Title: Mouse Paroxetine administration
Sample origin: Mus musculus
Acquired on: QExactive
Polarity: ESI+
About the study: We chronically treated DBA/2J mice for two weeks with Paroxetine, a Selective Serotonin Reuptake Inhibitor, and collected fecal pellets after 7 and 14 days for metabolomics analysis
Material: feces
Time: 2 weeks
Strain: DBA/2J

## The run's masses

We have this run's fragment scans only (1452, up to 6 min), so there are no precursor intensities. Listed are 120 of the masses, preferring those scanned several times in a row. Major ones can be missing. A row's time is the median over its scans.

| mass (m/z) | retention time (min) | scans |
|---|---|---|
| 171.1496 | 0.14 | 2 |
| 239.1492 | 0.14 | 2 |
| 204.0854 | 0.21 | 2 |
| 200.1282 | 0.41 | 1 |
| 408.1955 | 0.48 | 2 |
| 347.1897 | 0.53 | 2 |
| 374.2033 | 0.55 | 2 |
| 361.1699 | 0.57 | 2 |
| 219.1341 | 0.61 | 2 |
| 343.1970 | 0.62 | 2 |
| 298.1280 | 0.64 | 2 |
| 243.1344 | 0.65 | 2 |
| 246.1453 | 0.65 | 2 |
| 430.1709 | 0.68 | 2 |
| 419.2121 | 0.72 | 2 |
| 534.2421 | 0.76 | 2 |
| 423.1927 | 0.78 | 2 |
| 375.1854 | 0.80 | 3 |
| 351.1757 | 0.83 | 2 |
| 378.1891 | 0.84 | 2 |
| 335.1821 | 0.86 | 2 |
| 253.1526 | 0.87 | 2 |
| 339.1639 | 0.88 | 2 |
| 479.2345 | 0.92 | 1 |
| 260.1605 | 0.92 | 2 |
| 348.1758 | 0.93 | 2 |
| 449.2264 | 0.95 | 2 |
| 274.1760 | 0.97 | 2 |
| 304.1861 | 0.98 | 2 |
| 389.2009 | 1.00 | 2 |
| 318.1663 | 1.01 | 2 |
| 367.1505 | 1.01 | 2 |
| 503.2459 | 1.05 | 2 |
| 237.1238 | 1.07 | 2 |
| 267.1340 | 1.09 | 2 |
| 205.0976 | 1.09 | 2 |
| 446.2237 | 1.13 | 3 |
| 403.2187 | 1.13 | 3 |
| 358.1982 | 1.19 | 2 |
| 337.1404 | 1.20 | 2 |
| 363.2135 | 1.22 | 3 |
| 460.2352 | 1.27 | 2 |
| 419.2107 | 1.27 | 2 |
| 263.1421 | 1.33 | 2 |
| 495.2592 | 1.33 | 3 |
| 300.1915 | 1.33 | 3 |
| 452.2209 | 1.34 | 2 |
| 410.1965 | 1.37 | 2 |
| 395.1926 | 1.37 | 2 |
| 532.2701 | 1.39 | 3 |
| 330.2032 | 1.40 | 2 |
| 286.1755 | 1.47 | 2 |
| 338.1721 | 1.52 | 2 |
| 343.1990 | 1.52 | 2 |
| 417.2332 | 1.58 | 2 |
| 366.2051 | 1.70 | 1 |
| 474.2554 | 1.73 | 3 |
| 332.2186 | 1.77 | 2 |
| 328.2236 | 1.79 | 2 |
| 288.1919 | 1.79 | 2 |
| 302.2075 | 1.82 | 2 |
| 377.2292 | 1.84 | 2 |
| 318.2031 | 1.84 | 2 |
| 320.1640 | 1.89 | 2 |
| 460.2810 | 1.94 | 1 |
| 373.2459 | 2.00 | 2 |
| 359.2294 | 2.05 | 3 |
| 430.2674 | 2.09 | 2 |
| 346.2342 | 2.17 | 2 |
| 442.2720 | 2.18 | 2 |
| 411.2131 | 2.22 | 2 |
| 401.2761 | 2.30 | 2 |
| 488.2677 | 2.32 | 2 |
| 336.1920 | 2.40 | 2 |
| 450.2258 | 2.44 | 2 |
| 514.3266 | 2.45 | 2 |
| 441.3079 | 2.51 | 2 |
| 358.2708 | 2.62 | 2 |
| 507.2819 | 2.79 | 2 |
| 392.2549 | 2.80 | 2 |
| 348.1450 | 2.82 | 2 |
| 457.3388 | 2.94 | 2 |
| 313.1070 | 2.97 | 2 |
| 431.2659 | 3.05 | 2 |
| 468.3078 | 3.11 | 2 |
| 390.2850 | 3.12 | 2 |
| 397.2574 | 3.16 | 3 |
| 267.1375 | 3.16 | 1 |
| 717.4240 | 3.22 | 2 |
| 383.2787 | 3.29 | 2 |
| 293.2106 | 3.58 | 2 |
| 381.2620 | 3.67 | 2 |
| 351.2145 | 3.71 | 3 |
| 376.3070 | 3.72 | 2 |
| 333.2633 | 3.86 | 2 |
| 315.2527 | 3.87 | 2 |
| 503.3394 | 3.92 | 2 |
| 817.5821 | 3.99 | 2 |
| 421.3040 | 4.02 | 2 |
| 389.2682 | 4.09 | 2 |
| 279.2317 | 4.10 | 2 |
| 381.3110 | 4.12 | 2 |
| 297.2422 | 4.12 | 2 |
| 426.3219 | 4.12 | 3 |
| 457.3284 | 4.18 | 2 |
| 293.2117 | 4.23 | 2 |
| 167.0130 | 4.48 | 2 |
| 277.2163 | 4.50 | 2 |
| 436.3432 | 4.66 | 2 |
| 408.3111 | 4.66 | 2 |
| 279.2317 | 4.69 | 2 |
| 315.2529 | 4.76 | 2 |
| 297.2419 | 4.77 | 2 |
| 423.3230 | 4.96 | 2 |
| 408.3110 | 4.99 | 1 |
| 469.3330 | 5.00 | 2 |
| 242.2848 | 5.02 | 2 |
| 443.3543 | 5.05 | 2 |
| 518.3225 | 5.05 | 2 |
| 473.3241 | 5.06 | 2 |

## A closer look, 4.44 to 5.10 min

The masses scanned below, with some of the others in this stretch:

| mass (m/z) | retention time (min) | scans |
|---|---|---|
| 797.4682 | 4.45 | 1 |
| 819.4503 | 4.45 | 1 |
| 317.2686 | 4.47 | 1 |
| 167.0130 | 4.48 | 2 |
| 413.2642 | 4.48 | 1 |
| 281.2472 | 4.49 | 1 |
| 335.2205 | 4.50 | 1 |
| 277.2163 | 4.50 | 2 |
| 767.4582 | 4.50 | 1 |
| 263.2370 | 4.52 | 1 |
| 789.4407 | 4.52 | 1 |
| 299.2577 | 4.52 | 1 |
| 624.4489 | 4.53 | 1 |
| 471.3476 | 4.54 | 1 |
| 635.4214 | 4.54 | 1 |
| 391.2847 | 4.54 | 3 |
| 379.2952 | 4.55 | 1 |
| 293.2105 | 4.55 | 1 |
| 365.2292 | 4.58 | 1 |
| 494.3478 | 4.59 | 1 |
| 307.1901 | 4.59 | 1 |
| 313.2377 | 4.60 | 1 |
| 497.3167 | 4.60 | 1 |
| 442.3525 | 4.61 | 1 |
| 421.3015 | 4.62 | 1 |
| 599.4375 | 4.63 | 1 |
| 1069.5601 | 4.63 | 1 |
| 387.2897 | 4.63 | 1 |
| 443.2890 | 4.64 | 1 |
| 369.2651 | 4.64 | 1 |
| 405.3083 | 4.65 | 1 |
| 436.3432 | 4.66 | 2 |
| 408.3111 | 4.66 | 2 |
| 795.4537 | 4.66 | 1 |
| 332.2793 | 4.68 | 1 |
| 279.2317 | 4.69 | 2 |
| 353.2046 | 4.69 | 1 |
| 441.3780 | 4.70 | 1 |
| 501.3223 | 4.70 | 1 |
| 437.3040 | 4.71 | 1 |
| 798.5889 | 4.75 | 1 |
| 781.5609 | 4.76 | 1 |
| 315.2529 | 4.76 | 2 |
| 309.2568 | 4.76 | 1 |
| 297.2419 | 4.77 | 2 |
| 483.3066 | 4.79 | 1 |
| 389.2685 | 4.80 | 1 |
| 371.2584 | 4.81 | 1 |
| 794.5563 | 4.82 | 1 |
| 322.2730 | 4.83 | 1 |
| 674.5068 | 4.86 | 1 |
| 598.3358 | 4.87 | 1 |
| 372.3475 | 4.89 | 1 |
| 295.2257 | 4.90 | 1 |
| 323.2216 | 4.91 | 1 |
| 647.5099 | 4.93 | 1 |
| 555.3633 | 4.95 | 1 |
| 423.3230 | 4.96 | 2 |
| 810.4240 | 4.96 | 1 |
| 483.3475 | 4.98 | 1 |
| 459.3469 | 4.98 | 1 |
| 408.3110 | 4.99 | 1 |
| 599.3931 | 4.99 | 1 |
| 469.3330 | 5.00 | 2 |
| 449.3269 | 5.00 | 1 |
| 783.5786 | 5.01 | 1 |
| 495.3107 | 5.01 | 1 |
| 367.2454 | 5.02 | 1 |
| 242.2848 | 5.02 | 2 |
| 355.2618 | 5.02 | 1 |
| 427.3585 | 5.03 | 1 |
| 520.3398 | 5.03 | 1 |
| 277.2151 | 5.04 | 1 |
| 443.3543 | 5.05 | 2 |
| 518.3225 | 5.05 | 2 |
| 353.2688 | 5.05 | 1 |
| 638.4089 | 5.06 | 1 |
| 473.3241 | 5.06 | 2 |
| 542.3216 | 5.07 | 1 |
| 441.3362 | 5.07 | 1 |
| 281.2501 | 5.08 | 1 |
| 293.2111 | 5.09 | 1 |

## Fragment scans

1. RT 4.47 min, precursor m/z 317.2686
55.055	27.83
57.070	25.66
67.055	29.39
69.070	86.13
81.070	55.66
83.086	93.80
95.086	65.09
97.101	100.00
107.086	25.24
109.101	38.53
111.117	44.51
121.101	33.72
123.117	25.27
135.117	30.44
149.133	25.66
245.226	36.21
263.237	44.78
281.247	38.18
Likely 9,10-Dihydroxystearic acid, CCCCCCCCC(O)C(O)CCCCCCCC(=O)O or a close isomer (C18H36O4, [M+H]+). Class: Fatty Acyls.
Peak assignments: 55.055 C4H7+; 57.070 C4H9+; 67.055 C5H7+; 69.070 C5H9+; 81.070 C6H9+; 83.086 C6H11+; 95.086 C7H11+; 97.101 C7H13+; 107.086 C8H11+; 109.101 C8H13+; 111.117 C8H15+; 121.101 C9H13+; 123.117 C9H15+; 135.117 C10H15+; 149.133 C11H17+; 245.226 C18H29+; 263.237 C18H31O+ (loss of 3 H2O); 281.247 C18H33O2+ (loss of 2 H2O)

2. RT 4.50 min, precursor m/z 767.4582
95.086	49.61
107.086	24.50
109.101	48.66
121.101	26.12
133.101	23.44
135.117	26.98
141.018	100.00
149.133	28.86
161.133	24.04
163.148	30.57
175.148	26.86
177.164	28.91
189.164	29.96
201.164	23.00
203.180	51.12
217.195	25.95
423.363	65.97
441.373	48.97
Likely Soyasaponin IV, CC1(C)CC(O)C2(C)CCC3(C)C(=CCC4C5(C)CCC(OC6OC(C(=O)O)C(O)C(O)C6OC6OCC(O)C(O)C6O)C(C)(CO)C5CCC43C)C2C1 or a close isomer (C41H66O13, [M+H]+).
Ranked candidates for C41H66O13 [M+H]+: 18% Soyasaponin IV, CC1(C)CC(O)C2(C)CCC3(C)C(=CCC4C5(C)CCC(OC6OC(C(=O)O)C(O)C(O)C6OC6OCC(O)C(O)C6O)C(C)(CO)C5CCC43C)C2C1; 82% not listed
Peak assignments: 95.086 C7H11+; 107.086 C8H11+; 109.101 C8H13+; 121.101 C9H13+; 133.101 C10H13+; 135.117 C10H15+; 141.018 C6H5O4+; 149.133 C11H17+; 161.133 C12H17+; 163.148 C12H19+; 175.148 C13H19+; 177.164 C13H21+; 189.164 C14H21+; 201.164 C15H21+; 203.180 C15H23+; 217.195 C16H25+; 423.363 C30H47O+; 441.373 C30H49O2+

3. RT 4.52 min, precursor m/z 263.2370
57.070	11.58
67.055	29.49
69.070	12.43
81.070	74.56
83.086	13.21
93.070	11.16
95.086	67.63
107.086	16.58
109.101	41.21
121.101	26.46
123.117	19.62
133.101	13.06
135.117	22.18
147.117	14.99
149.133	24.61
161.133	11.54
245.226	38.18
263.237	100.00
The ion is C18H31O+.
Peak assignments: 57.070 C4H9+; 67.055 C5H7+; 69.070 C5H9+; 81.070 C6H9+; 83.086 C6H11+; 93.070 C7H9+; 95.086 C7H11+; 107.086 C8H11+; 109.101 C8H13+; 121.101 C9H13+; 123.117 C9H15+; 133.101 C10H13+; 135.117 C10H15+; 147.117 C11H15+; 149.133 C11H17+; 161.133 C12H17+; 245.226 C18H29+ (loss of H2O); 263.237 C18H31O+ precursor

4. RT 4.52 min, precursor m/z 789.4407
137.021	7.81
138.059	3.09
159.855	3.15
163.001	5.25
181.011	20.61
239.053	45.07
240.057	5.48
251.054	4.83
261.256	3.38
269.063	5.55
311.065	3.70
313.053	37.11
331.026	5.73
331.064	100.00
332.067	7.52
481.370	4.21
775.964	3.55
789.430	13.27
Appears at about the same time as scan 2, and the two masses fit one molecule, C41H66O13, as [M+H]+ there and [M+Na]+ here. That would make the ion C41H66NaO13+.
Peak assignments: 137.021 C5H6NaO3+; 163.001 C6H4NaO4+; 181.011 C6H6NaO5+; 239.053 C9H12NaO6+; 269.063 C10H14NaO7+; 313.053 C11H14NaO9+; 331.064 C11H16NaO10+; 481.370 C32H49O3+

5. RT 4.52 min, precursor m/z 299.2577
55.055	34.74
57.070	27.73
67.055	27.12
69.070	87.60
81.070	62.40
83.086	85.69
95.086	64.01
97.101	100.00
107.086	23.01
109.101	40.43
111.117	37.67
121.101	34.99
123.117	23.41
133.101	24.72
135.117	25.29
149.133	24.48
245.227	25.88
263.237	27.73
Appears at about the same time as scan 1, and the two masses fit one molecule, C18H36O4, as [M+H]+ there and [M+H-H2O]+ here. That would make the ion C18H35O3+.
Peak assignments: 55.055 C4H7+; 57.070 C4H9+; 67.055 C5H7+; 69.070 C5H9+; 81.070 C6H9+; 83.086 C6H11+; 95.086 C7H11+; 97.101 C7H13+; 107.086 C8H11+; 109.101 C8H13+; 111.117 C8H15+; 121.101 C9H13+; 123.117 C9H15+; 133.101 C10H13+; 135.117 C10H15+; 149.133 C11H17+; 245.227 C18H29+ (loss of 3 H2O); 263.237 C18H31O+ (loss of 2 H2O)

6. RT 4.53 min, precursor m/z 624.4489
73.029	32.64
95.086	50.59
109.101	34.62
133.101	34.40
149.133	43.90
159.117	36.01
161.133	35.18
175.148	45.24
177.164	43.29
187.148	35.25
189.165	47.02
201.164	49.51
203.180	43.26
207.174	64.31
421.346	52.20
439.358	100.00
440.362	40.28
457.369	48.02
Ion C35H62NO8+, likely [M+NH4]+ of C35H58O8; structure open. Class: Prenol lipids.
Ranked candidates for C35H58O8 [M+NH4]+: 13% CC1(C)CC2C3=CCC4C5(C)CCC(O)C(C)(CO)C5CCC4(C)C3(C)CCC2(C)C(OC2OCC(O)C(O)C2O)C1O; 5% CC1(C)CC2C3=CCC4C5(C)CCC(O)C(C)(CO)C5CCC4(C)C3(C)CCC2(C)C(O)C1OC1OCC(O)C(O)C1O; 82% not listed
Peak assignments: 73.029 C3H5O2+; 95.086 C7H11+; 109.101 C8H13+; 133.101 C10H13+; 149.133 C11H17+; 159.117 C12H15+; 161.133 C12H17+; 175.148 C13H19+; 177.164 C13H21+; 187.148 C14H19+; 189.165 C14H21+; 201.164 C15H21+; 203.180 C15H23+; 207.174 C14H23O+; 457.369 C30H49O3+

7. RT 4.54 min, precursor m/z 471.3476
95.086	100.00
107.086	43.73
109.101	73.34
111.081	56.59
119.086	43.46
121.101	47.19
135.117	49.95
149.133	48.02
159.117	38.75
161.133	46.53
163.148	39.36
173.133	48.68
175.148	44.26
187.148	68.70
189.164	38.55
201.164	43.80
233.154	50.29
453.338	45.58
Ion C30H47O4+, likely [M+H]+ of C30H46O4; structure open.
Peak assignments: 95.086 C7H11+; 107.086 C8H11+; 109.101 C8H13+; 111.081 C7H11O+; 119.086 C9H11+; 121.101 C9H13+; 135.117 C10H15+; 149.133 C11H17+; 159.117 C12H15+; 161.133 C12H17+; 163.148 C12H19+; 173.133 C13H17+; 175.148 C13H19+; 187.148 C14H19+; 189.164 C14H21+; 201.164 C15H21+; 233.154 C15H21O2+; 453.338 C30H45O3+ (loss of H2O)

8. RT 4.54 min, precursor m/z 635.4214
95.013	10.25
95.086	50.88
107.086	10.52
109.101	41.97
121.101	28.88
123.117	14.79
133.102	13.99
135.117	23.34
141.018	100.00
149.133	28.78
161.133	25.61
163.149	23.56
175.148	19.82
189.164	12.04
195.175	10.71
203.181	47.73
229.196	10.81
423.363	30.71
Fragments with one fitting formula: 163.149 C12H19+, 161.133 C12H17+, 149.133 C11H17+, 135.117 C10H15+, 133.102 C10H13+, 123.117 C9H15+, 121.101 C9H13+, 109.101 C8H13+, 107.086 C8H11+, 95.086 C7H11+, 95.013 C5H3O2+. No formula scored well. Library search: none.

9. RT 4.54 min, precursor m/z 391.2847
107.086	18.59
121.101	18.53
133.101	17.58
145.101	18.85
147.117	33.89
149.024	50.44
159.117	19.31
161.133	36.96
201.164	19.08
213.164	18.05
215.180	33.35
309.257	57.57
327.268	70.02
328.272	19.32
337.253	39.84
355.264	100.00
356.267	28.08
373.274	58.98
Level 2: 12-Ketolithocholic acid | C24H38O4 | [M+H]+ | CC(CCC(=O)O)C1CCC2C3CCC4CC(O)CCC4(C)C3CC(=O)C12C A positional isomer or stereoisomer could give the same spectrum.
Peak assignments: 107.086 C8H11+; 121.101 C9H13+; 133.101 C10H13+; 145.101 C11H13+; 147.117 C11H15+; 159.117 C12H15+; 161.133 C12H17+; 201.164 C15H21+; 213.164 C16H21+; 215.180 C16H23+; 309.257 C23H33+; 327.268 C23H35O+ (loss of CH2O2 + H2O); 337.253 C24H33O+ (loss of 3 H2O); 355.264 C24H35O2+ (loss of 2 H2O); 373.274 C24H37O3+ (loss of H2O)

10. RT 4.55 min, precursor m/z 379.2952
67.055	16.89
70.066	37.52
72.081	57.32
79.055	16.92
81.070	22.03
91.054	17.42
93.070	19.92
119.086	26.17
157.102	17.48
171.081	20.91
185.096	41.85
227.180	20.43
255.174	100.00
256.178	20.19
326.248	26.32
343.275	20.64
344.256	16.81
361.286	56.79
Ion C22H39N2O3+, likely [M+H]+ of C22H38N2O3; structure open.
Peak assignments: 67.055 C5H7+; 70.066 C4H8N+; 72.081 C4H10N+; 79.055 C6H7+; 81.070 C6H9+; 91.054 C7H7+; 93.070 C7H9+; 119.086 C9H11+; 157.102 C12H13+; 171.081 C12H11O+; 185.096 C13H13O+; 326.248 C22H32NO+ (loss of 2 H2O + NH3); 343.275 C22H35N2O+ (loss of 2 H2O); 361.286 C22H37N2O2+ (loss of H2O)

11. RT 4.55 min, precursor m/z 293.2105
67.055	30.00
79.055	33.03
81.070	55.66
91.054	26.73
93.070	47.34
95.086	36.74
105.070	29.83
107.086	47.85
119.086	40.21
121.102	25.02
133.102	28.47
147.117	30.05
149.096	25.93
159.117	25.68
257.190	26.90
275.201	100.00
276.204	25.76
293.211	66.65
The ion is C18H29O3+.
Peak assignments: 67.055 C5H7+; 79.055 C6H7+; 81.070 C6H9+; 91.054 C7H7+; 93.070 C7H9+; 95.086 C7H11+; 105.070 C8H9+; 107.086 C8H11+; 119.086 C9H11+; 121.102 C9H13+; 133.102 C10H13+; 147.117 C11H15+; 149.096 C10H13O+; 159.117 C12H15+; 257.190 C18H25O+ (loss of 2 H2O); 275.201 C18H27O2+ (loss of H2O); 293.211 C18H29O3+ precursor

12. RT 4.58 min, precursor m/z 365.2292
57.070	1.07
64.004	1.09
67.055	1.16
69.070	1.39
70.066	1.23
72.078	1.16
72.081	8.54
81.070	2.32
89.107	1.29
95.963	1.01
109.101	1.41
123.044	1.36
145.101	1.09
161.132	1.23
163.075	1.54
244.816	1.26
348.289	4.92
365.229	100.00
Fragments with one fitting formula: 161.132 C12H17+, 145.101 C11H13+, 109.101 C8H13+, 89.107 C4H13N2+, 81.070 C6H9+, 72.081 C4H10N+, 70.066 C4H8N+, 69.070 C5H9+, 67.055 C5H7+, 57.070 C4H9+. No formula scored well. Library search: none.

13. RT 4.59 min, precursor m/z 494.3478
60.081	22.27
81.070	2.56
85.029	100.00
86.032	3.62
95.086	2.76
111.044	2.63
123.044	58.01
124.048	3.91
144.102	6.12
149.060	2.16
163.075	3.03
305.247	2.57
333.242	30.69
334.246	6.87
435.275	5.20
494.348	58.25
[M+H]+ of CAR 21:4;O2, C28H47NO6 (rule-based lipid annotation).
Peak assignments: 60.081 C3H10N+; 85.029 C4H5O2+; 123.044 C7H7O2+; 144.102 C7H14NO2+; 333.242 C21H33O3+; 435.275 C25H39O6+ (loss of C3H9N); 494.348 C28H48NO6+ precursor

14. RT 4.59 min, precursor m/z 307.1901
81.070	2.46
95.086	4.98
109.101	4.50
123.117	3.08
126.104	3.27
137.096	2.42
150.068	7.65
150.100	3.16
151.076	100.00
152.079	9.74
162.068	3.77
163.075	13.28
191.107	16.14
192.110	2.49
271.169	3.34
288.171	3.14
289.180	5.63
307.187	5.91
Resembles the [M+H]+ spectrum of 5'-Carboxy-alpha-chromanol (Cc1c(C)c2c(c(C)c1O)CCC(C)(CCCC(C)C(=O)O)O2, m/z 321.2060); the precursor differs by -CH2. Ion C18H27O4+, neutral C18H26O4. The link is tentative.
Peak assignments: 81.070 C6H9+; 95.086 C7H11+; 109.101 C8H13+; 123.117 C9H15+; 137.096 C9H13O+; 151.076 C9H11O2+; 163.075 C10H11O2+; 191.107 C12H15O2+; 289.180 C18H25O3+ (loss of H2O); 307.187 C18H27O4+ precursor

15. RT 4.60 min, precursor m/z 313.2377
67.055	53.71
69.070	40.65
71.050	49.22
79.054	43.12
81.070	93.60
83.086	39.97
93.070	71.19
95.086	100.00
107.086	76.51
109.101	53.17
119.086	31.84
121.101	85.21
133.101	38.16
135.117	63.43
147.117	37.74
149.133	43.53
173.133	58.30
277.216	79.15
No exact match. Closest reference: FA 18:2;O ([M+H]+ 297.2424), shifted by +15.9949 (+O). So [M+H]+ of C18H32O4. Suggests an extra oxygen (hydroxylated or oxidized form). The scaffold is a hypothesis.
Peak assignments: 67.055 C5H7+; 69.070 C5H9+; 71.050 C4H7O+; 79.054 C6H7+; 81.070 C6H9+; 83.086 C6H11+; 93.070 C7H9+; 95.086 C7H11+; 107.086 C8H11+; 109.101 C8H13+; 119.086 C9H11+; 121.101 C9H13+; 133.101 C10H13+; 135.117 C10H15+; 147.117 C11H15+; 149.133 C11H17+; 277.216 C18H29O2+ (loss of 2 H2O)

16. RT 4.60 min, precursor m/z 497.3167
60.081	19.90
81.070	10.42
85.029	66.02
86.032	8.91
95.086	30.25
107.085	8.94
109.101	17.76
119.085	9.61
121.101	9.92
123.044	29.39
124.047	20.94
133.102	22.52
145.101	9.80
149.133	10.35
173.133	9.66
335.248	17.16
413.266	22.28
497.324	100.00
Fragments with one fitting formula: 173.133 C13H17+, 149.133 C11H17+, 145.101 C11H13+, 133.102 C10H13+, 121.101 C9H13+, 119.085 C9H11+, 109.101 C8H13+, 107.085 C8H11+, 95.086 C7H11+, 85.029 C4H5O2+, 81.070 C6H9+, 60.081 C3H10N+. No formula scored well. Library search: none.

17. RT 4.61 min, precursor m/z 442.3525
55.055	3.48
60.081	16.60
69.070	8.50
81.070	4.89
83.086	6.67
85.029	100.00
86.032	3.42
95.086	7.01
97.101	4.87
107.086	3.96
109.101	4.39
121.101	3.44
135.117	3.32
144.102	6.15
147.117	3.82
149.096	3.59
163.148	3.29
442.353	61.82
acylcarnitine; CAR 18:1;O; C25H47NO5; [M+H]+. The places of the oxygens and of any double bond are not determined.
Peak assignments: 60.081 C3H10N+; 69.070 C5H9+; 81.070 C6H9+; 83.086 C6H11+; 85.029 C4H5O2+; 95.086 C7H11+; 97.101 C7H13+; 109.101 C8H13+; 144.102 C7H14NO2+; 442.353 C25H48NO5+ precursor

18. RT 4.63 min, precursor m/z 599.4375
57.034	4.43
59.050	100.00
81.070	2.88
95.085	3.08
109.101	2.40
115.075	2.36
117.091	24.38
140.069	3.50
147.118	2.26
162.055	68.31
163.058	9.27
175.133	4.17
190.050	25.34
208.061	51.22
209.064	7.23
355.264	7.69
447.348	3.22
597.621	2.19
Likely PPG (10), CC(O)COC(C)COC(C)COC(C)COC(C)COC(C)COC(C)COC(C)COC(C)COC(C)CO or a close isomer (C30H62O11, [M+H]+). Much of the strong signal is not assigned to this ion.

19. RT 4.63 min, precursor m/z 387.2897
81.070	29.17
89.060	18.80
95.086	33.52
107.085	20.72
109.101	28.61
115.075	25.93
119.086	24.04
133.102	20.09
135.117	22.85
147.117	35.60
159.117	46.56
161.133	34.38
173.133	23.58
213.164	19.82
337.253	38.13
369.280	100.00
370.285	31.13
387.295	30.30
The ion is C25H39O3+.
Peak assignments: 81.070 C6H9+; 95.086 C7H11+; 107.085 C8H11+; 109.101 C8H13+; 115.075 C6H11O2+; 119.086 C9H11+; 133.102 C10H13+; 135.117 C10H15+; 147.117 C11H15+; 159.117 C12H15+; 161.133 C12H17+; 173.133 C13H17+; 213.164 C16H21+; 337.253 C24H33O+; 369.280 C25H37O2+ (loss of H2O)

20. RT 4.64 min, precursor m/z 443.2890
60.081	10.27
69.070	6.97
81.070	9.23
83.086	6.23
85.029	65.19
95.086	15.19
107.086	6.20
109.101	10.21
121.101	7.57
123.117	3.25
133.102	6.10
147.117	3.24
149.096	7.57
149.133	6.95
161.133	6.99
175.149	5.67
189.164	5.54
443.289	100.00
Tentative composition C24H40N2NaO4+. Another ion of the same compound would help confirm this.
Peak assignments: 60.081 C3H10N+; 69.070 C5H9+; 81.070 C6H9+; 83.086 C6H11+; 85.029 C4H5O2+; 95.086 C7H11+; 107.086 C8H11+; 109.101 C8H13+; 121.101 C9H13+; 123.117 C9H15+; 133.102 C10H13+; 147.117 C11H15+; 149.096 C10H13O+; 149.133 C11H17+; 161.133 C12H17+; 175.149 C13H19+; 189.164 C14H21+; 443.289 C24H40N2NaO4+ precursor

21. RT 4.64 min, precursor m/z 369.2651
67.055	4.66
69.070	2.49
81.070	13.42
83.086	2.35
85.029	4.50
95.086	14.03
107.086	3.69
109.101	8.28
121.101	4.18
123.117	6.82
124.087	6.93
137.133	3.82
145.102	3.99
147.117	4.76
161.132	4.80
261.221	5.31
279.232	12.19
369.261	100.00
Level 3: related to MG 18:3, with +O (+15.9949 Da). So [M+H]+ of C21H36O5. The link is tentative.
Peak assignments: 67.055 C5H7+; 69.070 C5H9+; 81.070 C6H9+; 83.086 C6H11+; 95.086 C7H11+; 107.086 C8H11+; 109.101 C8H13+; 121.101 C9H13+; 123.117 C9H15+; 137.133 C10H17+; 145.102 C11H13+; 147.117 C11H15+; 161.132 C12H17+; 261.221 C18H29O+; 369.261 C21H37O5+ precursor

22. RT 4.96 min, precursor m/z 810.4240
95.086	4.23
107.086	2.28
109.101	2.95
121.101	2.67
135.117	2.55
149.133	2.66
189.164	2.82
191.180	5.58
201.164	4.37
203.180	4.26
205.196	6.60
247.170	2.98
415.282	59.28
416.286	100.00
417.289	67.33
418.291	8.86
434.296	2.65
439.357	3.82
Tentative composition C41H64NO15+.

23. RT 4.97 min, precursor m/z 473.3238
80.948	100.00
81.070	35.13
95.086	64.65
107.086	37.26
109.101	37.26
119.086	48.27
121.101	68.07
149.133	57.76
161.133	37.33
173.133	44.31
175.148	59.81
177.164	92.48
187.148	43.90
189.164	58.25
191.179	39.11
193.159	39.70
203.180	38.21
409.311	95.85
Ion C29H45O5+, likely [M+H]+ of C29H44O5; structure open.
Peak assignments: 81.070 C6H9+; 95.086 C7H11+; 107.086 C8H11+; 109.101 C8H13+; 119.086 C9H11+; 121.101 C9H13+; 149.133 C11H17+; 161.133 C12H17+; 173.133 C13H17+; 175.148 C13H19+; 177.164 C13H21+; 187.148 C14H19+; 189.164 C14H21+; 191.179 C14H23+; 193.159 C13H21O+; 203.180 C15H23+; 409.311 C28H41O2+ (loss of CH2O2 + H2O)

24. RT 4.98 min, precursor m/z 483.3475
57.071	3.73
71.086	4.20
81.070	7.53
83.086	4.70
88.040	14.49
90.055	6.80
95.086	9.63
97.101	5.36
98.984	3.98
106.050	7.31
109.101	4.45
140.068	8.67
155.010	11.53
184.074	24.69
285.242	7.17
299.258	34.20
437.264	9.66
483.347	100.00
Fragments with one fitting formula: 109.101 C8H13+, 106.050 C3H8NO3+, 97.101 C7H13+, 95.086 C7H11+, 90.055 C3H8NO2+, 88.040 C3H6NO2+, 83.086 C6H11+, 81.070 C6H9+, 71.086 C5H11+, 57.071 C4H9+. No formula scored well. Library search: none.

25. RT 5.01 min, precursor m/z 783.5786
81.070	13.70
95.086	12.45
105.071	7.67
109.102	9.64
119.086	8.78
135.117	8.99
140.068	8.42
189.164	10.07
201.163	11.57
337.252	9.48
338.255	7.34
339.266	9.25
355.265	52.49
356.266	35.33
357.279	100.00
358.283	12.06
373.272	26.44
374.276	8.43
[M+H]+ of C48H78O8; a weak lead is CC(CCC(=O)O)C1CCC2C3C(O)CC4CC(OC(=O)CCC(C)C5CCC6C7C(O)CC8CC(O)CCC8(C)C7CC(O)C56C)CCC4(C)C3CCC12C or something close to it.
Ranked candidates for C48H78O8 [M+H]+: 38% CC(CCC(=O)O)C1CCC2C3C(O)CC4CC(OC(=O)CCC(C)C5CCC6C7C(O)CC8CC(O)CCC8(C)C7CC(O)C56C)CCC4(C)C3CCC12C; 10% CC(CCC(=O)OC1CCC2(C)C(C1)CC(O)C1C2CC(O)C2(C)C(C(C)CCC(=O)O)CCC12)C1CCC2C3CCC4CC(O)CCC4(C)C3CC(O)C12C; 7% CC(CCC(=O)OC1CCC2(C)C(C1)CC(O)C1C2CC(O)C2(C)C(C(C)CCC(=O)O)CCC12)C1CCC2C3C(O)CC4CC(O)CCC4(C)C3CCC12C; 45% not listed
Peak assignments: 81.070 C6H9+; 95.086 C7H11+; 105.071 C8H9+; 109.102 C8H13+; 119.086 C9H11+; 135.117 C10H15+; 189.164 C14H21+; 201.163 C15H21+; 337.252 C24H33O+; 355.265 C24H35O2+; 357.279 C24H37O2+; 373.272 C24H37O3+

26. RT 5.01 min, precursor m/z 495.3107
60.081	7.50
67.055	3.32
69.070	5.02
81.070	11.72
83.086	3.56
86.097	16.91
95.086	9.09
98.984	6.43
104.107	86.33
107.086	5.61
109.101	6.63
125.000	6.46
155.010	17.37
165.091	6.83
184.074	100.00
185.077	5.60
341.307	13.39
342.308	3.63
Fragments with one fitting formula: 109.101 C8H13+, 107.086 C8H11+, 104.107 C5H14NO+, 95.086 C7H11+, 86.097 C5H12N+, 81.070 C6H9+, 69.070 C5H9+, 60.081 C3H10N+. No formula scored well. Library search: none.

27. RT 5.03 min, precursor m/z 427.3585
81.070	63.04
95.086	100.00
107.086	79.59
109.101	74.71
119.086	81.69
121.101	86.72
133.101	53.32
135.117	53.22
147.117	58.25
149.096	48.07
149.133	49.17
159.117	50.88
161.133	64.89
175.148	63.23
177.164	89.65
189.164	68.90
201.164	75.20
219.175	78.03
Fragments with one fitting formula: 161.133 C12H17+, 159.117 C12H15+, 149.133 C11H17+, 147.117 C11H15+, 135.117 C10H15+, 133.101 C10H13+, 121.101 C9H13+, 119.086 C9H11+, 109.101 C8H13+, 107.086 C8H11+, 95.086 C7H11+, 81.070 C6H9+. No formula scored well. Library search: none.

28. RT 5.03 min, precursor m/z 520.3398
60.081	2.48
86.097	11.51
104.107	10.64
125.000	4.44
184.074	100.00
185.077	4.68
LPC 18:2, C26H50NO7P, [M+H]+; lysophosphatidylcholine by its class-specific fragments.
Peak assignments: 86.097 C5H12N+; 104.107 C5H14NO+; 125.000 C2H6O4P+; 184.074 C5H15NO4P+

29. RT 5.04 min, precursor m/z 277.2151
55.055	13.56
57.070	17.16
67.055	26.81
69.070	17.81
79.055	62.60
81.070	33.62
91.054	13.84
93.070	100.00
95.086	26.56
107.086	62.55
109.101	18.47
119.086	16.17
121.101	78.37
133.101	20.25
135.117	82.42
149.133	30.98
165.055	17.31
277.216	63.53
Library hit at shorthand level: FA 18:3;O | C18H30O3 | [M+H-H2O]+.
Peak assignments: 55.055 C4H7+; 57.070 C4H9+; 67.055 C5H7+; 69.070 C5H9+; 79.055 C6H7+; 81.070 C6H9+; 91.054 C7H7+; 93.070 C7H9+; 95.086 C7H11+; 107.086 C8H11+; 109.101 C8H13+; 119.086 C9H11+; 121.101 C9H13+; 133.101 C10H13+; 135.117 C10H15+; 149.133 C11H17+; 277.216 C18H29O2+ precursor

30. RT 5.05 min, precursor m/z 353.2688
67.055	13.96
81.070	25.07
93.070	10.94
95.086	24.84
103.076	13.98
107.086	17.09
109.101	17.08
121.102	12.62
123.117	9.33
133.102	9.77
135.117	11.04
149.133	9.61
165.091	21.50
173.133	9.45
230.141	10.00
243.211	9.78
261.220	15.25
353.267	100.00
Tentatively the lipid MG 18:3 (C21H36O4, [M+H]+).
Peak assignments: 67.055 C5H7+; 81.070 C6H9+; 93.070 C7H9+; 95.086 C7H11+; 103.076 C5H11O2+; 107.086 C8H11+; 109.101 C8H13+; 121.102 C9H13+; 123.117 C9H15+; 133.102 C10H13+; 135.117 C10H15+; 149.133 C11H17+; 165.091 C10H13O2+; 173.133 C13H17+; 243.211 C18H27+; 261.220 C18H29O+ (loss of C3H8O3); 353.267 C21H37O4+ precursor

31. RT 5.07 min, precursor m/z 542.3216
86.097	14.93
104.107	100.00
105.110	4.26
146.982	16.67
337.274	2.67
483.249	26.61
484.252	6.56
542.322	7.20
Elutes with scan 28, and together they fit one molecule, C26H50NO7P, as [M+H]+ there and [M+Na]+ here. The ion is then C26H50NNaO7P+.
Peak assignments: 86.097 C5H12N+; 104.107 C5H14NO+; 146.982 C2H5NaO4P+; 483.249 C23H41NaO7P+ (loss of C3H9N); 542.322 C26H50NNaO7P+ precursor

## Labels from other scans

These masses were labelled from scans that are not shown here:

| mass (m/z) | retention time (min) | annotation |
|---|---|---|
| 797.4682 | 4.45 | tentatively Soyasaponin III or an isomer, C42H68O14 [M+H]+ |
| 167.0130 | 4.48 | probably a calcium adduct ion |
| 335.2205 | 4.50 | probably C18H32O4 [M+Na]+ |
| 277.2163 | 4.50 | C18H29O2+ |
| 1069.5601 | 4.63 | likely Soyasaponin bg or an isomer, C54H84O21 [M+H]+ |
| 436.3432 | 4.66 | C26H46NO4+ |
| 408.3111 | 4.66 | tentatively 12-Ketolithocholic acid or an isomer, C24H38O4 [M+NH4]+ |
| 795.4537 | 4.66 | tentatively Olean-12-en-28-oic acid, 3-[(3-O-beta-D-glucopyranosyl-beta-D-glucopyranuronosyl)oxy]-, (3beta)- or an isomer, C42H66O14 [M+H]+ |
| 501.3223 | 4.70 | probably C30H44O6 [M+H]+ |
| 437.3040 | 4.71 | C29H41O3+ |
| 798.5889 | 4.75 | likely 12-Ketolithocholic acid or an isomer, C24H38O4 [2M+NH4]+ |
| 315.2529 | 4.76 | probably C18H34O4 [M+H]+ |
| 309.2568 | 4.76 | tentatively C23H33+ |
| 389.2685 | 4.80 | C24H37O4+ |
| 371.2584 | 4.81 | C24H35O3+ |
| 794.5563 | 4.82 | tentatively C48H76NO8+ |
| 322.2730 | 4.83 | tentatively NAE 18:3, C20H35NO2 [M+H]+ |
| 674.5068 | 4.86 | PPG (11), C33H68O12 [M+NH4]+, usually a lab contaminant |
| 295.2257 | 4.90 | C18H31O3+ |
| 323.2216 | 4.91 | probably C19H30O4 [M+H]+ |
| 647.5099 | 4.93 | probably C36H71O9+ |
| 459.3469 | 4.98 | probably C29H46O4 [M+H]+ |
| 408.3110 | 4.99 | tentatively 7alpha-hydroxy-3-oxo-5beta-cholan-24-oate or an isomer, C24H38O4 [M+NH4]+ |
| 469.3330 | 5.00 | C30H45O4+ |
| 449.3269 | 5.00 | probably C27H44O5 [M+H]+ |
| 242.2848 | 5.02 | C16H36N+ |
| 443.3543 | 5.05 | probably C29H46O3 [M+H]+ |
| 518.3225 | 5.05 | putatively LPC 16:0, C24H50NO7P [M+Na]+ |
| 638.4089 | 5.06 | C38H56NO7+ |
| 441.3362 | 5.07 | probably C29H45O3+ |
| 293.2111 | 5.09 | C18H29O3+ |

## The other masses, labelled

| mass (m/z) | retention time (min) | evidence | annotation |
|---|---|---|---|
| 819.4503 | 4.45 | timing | probably [M+Na]+ of the molecule that gives 797.4682 (tentatively Soyasaponin III or an isomer) |
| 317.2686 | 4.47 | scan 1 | likely 9,10-Dihydroxystearic acid or an isomer, C18H36O4 [M+H]+ |
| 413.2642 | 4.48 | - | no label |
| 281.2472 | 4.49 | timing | probably [M+H-2H2O]+ of the molecule that gives 317.2686 (likely 9,10-Dihydroxystearic acid or an isomer) |
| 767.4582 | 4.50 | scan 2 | likely Soyasaponin IV or an isomer, C41H66O13 [M+H]+ |
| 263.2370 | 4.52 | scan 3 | C18H31O+ |
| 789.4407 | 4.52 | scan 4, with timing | probably [M+Na]+ of the molecule that gives 767.4582 (likely Soyasaponin IV or an isomer) |
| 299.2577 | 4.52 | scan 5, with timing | probably [M+H-H2O]+ of the molecule that gives 317.2686 (likely 9,10-Dihydroxystearic acid or an isomer) |
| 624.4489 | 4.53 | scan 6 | probably C35H58O8 [M+NH4]+ |
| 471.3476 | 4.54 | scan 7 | probably C30H46O4 [M+H]+ |
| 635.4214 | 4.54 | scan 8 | no label |
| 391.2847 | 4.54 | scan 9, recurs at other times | putatively 12-Ketolithocholic acid, C24H38O4 [M+H]+ (perhaps background, or a peak's tail) |
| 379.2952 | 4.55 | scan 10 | probably C22H38N2O3 [M+H]+ |
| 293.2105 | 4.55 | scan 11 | C18H29O3+ |
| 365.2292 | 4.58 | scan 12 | no label |
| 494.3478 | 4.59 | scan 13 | CAR 21:4;O2, C28H47NO6 [M+H]+ |
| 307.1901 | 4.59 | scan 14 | probably C18H26O4 [M+H]+ |
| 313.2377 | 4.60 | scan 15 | probably C18H32O4 [M+H]+ |
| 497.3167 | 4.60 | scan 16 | no label |
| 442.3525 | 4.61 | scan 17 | CAR 18:1;O, C25H47NO5 [M+H]+ |
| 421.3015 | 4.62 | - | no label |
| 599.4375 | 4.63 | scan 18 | likely PPG (10) or an isomer, C30H62O11 [M+H]+ (the spectrum may be mixed), usually a lab contaminant |
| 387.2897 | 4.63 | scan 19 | C25H39O3+ |
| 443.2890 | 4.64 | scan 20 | tentatively C24H40N2NaO4+ |
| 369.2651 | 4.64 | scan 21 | probably C21H36O5 [M+H]+ |
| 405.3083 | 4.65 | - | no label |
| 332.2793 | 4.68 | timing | probably [M+NH4]+ of the molecule that gives 315.2529 (C18H34O4) |
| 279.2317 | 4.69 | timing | probably [M+H-2H2O]+ of the molecule that gives 315.2529 (C18H34O4) |
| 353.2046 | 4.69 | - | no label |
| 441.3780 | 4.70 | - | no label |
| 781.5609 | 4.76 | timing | probably [2M+H]+ of the molecule that gives 798.5889 (likely 12-Ketolithocholic acid or an isomer) |
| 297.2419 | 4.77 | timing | probably [M+H-H2O]+ of the molecule that gives 315.2529 (C18H34O4) |
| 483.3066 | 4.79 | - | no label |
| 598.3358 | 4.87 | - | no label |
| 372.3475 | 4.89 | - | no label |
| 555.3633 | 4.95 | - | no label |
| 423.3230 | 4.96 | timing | probably [M+H-2H2O]+ of the molecule that gives 459.3469 (C29H46O4) |
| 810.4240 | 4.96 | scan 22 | tentatively C41H64NO15+ |
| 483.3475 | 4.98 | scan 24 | no label |
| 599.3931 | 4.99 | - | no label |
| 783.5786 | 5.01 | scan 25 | tentatively CC(CCC(=O)O)C1CCC2C3C(O)CC4CC(OC(=O)CCC(C)C5CCC6C7C(O)CC8CC(O)CCC8(C)C7CC(O)C56C)CCC4(C)C3CCC12C or an isomer, C48H78O8 [M+H]+ |
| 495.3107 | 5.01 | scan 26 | no label |
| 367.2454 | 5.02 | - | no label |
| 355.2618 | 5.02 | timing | probably [M+H-2H2O]+ of the molecule that gives 408.3110 (tentatively 7alpha-hydroxy-3-oxo-5beta-cholan-24-oate or an isomer) |
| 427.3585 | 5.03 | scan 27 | no label |
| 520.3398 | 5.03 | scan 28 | LPC 18:2, C26H50NO7P [M+H]+ |
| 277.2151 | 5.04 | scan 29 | putatively FA 18:3;O, C18H30O3 [M+H-H2O]+ |
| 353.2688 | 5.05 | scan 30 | tentatively MG 18:3, C21H36O4 [M+H]+ |
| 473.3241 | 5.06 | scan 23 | probably C29H44O5 [M+H]+ |
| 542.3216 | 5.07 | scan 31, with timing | probably [M+Na]+ of the molecule that gives 520.3398 (LPC 18:2) |
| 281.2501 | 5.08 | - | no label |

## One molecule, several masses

- At 4.45 min, 2 masses probably come from one molecule, tentatively Soyasaponin III or an isomer (C42H68O14): 797.4682 [M+H]+ and 819.4503 [M+Na]+.
- At 4.47 min, 3 masses probably come from one molecule, likely 9,10-Dihydroxystearic acid or an isomer (C18H36O4): 317.2686 [M+H]+, 299.2577 [M+H-H2O]+ and 281.2472 [M+H-2H2O]+.
- At 4.50 min, 2 masses probably come from one molecule, likely Soyasaponin IV or an isomer (C41H66O13): 767.4582 [M+H]+ and 789.4407 [M+Na]+.
- At 4.75 min, 2 masses probably come from one molecule, likely 12-Ketolithocholic acid or an isomer (C24H38O4): 798.5889 [2M+NH4]+ and 781.5609 [2M+H]+.
- At 4.76 min, 4 masses probably come from one molecule, C18H34O4: 315.2529 [M+H]+, 332.2793 [M+NH4]+, 297.2419 [M+H-H2O]+ and 279.2317 [M+H-2H2O]+.
- At 4.98 min, 2 masses probably come from one molecule, C29H46O4: 459.3469 [M+H]+ and 423.3230 [M+H-2H2O]+.
- At 4.99 min, 2 masses probably come from one molecule, tentatively 7alpha-hydroxy-3-oxo-5beta-cholan-24-oate or an isomer (C24H38O4): 408.3110 [M+NH4]+ and 355.2618 [M+H-2H2O]+.
- At 5.03 min, 2 masses probably come from one molecule, LPC 18:2 (C26H50NO7P): 520.3398 [M+H]+ and 542.3216 [M+Na]+.